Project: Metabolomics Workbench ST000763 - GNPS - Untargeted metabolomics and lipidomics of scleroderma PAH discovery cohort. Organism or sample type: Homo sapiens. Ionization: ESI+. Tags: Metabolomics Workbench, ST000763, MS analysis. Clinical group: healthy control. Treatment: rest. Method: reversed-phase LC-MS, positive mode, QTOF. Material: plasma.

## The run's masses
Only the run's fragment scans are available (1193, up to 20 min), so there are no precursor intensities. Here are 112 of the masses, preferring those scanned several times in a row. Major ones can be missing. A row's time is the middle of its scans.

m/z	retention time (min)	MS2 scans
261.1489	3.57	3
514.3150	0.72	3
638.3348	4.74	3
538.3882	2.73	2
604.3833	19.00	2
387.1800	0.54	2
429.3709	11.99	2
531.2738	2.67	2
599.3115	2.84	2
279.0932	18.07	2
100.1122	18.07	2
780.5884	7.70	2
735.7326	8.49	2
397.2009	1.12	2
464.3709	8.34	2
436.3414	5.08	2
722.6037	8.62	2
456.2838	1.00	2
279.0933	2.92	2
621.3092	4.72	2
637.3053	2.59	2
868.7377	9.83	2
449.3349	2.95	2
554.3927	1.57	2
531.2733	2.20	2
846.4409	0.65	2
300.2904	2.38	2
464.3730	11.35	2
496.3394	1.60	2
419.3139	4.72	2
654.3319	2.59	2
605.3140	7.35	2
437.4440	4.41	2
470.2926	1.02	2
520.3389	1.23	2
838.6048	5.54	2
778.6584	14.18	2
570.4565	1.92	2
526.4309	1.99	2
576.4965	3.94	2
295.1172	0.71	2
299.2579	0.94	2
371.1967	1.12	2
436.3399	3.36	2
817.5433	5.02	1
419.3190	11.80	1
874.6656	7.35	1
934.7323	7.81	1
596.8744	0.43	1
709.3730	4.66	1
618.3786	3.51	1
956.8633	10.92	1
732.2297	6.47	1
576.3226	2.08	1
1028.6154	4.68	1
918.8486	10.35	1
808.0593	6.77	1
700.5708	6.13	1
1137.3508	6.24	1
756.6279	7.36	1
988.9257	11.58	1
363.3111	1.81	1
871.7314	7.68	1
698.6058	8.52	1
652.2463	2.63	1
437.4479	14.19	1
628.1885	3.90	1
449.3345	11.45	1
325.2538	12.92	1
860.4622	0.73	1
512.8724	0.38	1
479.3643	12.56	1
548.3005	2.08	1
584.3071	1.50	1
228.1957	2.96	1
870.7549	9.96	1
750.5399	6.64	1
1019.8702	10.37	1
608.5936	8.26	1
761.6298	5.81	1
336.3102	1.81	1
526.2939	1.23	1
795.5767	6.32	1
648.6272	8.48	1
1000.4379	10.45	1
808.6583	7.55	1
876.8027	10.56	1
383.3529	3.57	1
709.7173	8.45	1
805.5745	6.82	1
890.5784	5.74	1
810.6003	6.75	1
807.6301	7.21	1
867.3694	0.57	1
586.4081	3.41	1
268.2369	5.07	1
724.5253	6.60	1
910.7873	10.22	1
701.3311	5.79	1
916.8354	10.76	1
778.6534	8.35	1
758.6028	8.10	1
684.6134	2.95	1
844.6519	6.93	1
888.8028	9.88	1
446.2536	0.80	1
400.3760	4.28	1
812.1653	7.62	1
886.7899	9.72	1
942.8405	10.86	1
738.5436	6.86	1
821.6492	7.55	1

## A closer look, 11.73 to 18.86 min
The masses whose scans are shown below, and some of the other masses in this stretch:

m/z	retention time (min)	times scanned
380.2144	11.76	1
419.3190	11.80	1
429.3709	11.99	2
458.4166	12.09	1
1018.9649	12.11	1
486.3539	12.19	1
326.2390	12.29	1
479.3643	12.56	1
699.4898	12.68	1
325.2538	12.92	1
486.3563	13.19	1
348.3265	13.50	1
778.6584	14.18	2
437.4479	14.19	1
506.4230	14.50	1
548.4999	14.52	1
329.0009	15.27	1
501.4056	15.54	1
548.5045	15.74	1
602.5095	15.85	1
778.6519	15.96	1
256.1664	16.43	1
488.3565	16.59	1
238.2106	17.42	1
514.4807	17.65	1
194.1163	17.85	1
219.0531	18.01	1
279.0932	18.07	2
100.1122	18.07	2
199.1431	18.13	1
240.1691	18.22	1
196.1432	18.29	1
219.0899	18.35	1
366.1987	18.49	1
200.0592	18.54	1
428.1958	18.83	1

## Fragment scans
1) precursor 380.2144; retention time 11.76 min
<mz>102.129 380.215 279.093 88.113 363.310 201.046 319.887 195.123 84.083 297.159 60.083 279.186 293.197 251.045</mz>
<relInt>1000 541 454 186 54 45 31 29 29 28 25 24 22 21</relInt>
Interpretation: By mass alone: 102.129 C6H16N+, 88.113 C5H14N+.

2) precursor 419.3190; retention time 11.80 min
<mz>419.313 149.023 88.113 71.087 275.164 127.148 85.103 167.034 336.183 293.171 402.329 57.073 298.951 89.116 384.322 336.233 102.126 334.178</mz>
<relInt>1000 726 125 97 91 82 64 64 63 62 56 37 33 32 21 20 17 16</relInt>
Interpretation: Tentative composition C26H43O4+. This scan alone may not settle the call.
Fragment ions:
- 71.087 = C5H11+
- 127.148 = C9H19+
- 149.023 = C8H5O3+
- 167.034 = C8H7O4+
- 275.164 = C17H23O3+
- 419.313 = C26H43O4+ (precursor)
Structure candidates for C26H42O4 [M+H]+, most likely first:
- Diisononyl phthalate, CC(C)CCCCCCOC(=O)c1ccccc1C(=O)OCCCCCCC(C)C 20%
- bis(4,6-dimethylheptyl) benzene-1,2-dicarboxylate, CC(C)CC(C)CCCOC(=O)c1ccccc1C(=O)OCCCC(C)CC(C)C 8%
- bis(4,5-dimethylheptyl) benzene-1,2-dicarboxylate, CCC(C)C(C)CCCOC(=O)c1ccccc1C(=O)OCCCC(C)C(C)CC 4%
- CCCCC(C)CCCOC(=O)c1ccccc1C(=O)OCCCCCCC(C)C 3%
- something else 65%

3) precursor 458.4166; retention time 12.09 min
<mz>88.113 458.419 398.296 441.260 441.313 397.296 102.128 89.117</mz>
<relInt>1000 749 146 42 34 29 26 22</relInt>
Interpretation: By mass alone: 88.113 C5H14N+. Tentative formulas, best first: C27H56NO4+ 0.30.

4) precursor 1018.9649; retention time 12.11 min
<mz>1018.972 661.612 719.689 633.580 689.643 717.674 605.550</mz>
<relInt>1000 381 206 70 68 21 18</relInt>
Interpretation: Tentative composition C65H128NO6+.
Fragment ions:
- 605.550 = C39H73O4+
- 633.580 = C41H77O4+
- 661.612 = C43H81O4+
- 689.643 = C45H85O4+
- 717.674 = C47H89O4+
- 719.689 = C47H91O4+
- 1018.972 = C65H128NO6+ (precursor)

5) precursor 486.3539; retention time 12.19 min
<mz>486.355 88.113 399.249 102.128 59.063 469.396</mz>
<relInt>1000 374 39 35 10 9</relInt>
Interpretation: Tentative composition C28H49NNaO4+. Another ion of the same compound would help confirm this.
Fragment ions:
- 88.113 = C5H14N+
- 102.128 = C6H16N+
- 399.249 = C23H36NaO4+ (loss of C5H13N)
- 486.355 = C28H49NNaO4+ (precursor)

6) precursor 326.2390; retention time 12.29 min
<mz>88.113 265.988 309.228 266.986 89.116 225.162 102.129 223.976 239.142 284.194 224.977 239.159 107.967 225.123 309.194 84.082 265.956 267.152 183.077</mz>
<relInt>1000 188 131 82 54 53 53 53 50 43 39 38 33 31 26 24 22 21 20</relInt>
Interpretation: By mass alone: 102.129 C6H16N+, 88.113 C5H14N+.

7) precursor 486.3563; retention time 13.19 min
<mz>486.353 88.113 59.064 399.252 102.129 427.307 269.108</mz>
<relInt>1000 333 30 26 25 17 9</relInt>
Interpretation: Tentative composition C28H49NNaO4+. Another ion of the same compound would help confirm this.
Fragment ions:
- 88.113 = C5H14N+
- 102.129 = C6H16N+
- 399.252 = C23H36NaO4+ (loss of C5H13N)
- 486.353 = C28H49NNaO4+ (precursor)

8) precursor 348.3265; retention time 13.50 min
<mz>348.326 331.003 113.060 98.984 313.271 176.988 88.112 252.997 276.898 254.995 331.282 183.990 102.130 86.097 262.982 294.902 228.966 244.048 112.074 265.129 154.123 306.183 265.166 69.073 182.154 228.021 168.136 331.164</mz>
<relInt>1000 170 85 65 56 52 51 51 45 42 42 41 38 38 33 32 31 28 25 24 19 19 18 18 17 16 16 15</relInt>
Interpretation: By mass alone: 88.112 C5H14N+, 86.097 C5H12N+.

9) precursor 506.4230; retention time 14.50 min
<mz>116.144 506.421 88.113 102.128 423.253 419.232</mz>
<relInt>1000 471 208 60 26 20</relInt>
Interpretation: By mass alone: 116.144 C7H18N+, 102.128 C6H16N+, 88.113 C5H14N+. Tentative formulas, best first: C31H56NO4+ 0.37.

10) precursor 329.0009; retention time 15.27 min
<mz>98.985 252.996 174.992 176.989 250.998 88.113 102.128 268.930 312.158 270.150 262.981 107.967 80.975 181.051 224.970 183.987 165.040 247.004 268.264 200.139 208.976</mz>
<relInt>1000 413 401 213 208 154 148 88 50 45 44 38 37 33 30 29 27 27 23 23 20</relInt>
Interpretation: By mass alone: 102.128 C6H16N+, 88.113 C5H14N+. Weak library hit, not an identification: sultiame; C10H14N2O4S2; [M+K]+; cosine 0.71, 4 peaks.

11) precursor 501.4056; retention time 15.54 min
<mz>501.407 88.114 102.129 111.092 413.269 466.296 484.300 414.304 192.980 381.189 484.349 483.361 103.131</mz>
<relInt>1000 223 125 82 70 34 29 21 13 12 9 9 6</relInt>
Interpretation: By mass alone: 111.092 C6H11N2+, 102.129 C6H16N+.

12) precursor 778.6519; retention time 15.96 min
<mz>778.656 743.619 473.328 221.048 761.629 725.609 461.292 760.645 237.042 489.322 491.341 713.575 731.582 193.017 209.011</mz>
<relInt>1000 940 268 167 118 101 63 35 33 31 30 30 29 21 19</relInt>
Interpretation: Neutral losses: NH3 to 761.629, H2O + NH3 to 743.619.

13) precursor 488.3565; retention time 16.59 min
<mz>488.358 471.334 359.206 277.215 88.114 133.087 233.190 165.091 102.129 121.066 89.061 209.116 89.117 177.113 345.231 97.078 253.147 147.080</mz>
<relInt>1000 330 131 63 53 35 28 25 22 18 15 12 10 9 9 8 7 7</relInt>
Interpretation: [M+NH4]+ of C26H46O7; a weak lead is CC(C)(C)CC(C)(C)c1ccc(OCCOCCOCCOCCOCCOCCO)cc1 or something close to it.
Fragment ions:
- 165.091 = C10H13O2+
- 233.190 = C16H25O+
- 359.206 = C18H31O7+
- 471.334 = C26H47O7+ (loss of NH3)
- 488.358 = C26H50NO7+ (precursor)
Structure candidates for C26H46O7 [M+NH4]+, most likely first:
- CC(C)(C)CC(C)(C)c1ccc(OCCOCCOCCOCCOCCOCCO)cc1 45%
- something else 55%

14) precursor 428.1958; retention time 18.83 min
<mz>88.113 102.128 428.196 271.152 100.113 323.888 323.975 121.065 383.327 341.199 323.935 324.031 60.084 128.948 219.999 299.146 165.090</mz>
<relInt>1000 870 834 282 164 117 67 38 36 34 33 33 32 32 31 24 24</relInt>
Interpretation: By mass alone: 102.128 C6H16N+, 100.113 C6H14N+, 88.113 C5H14N+.

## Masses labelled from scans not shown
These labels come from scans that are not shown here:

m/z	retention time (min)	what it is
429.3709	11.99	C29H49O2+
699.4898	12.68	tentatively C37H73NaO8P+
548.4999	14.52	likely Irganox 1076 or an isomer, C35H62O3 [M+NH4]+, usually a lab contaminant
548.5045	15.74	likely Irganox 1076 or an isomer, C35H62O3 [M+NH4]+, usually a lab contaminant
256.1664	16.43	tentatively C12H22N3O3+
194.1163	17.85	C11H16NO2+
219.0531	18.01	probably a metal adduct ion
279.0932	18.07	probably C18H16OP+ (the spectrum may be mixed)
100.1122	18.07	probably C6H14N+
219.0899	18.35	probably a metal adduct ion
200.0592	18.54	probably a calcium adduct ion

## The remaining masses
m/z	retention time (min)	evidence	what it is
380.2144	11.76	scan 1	unknown
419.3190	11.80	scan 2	tentatively C26H43O4+
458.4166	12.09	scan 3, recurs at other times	unknown (perhaps background, or a peak's tail)
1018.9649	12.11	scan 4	tentatively C65H128NO6+
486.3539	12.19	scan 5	tentatively C28H49NNaO4+
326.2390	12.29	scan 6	unknown
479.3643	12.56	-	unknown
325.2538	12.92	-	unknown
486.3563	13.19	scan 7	tentatively C28H49NNaO4+
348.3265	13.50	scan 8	unknown
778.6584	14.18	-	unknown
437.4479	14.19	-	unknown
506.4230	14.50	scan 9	unknown
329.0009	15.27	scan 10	unknown
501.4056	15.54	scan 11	unknown
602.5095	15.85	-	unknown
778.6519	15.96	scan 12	unknown
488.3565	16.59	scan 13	tentatively CC(C)(C)CC(C)(C)c1ccc(OCCOCCOCCOCCOCCOCCO)cc1 or an isomer, C26H46O7 [M+NH4]+, usually a lab contaminant
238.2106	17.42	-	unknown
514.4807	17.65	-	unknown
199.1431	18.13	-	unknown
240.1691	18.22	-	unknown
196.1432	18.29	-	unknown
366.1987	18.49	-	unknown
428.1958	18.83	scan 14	unknown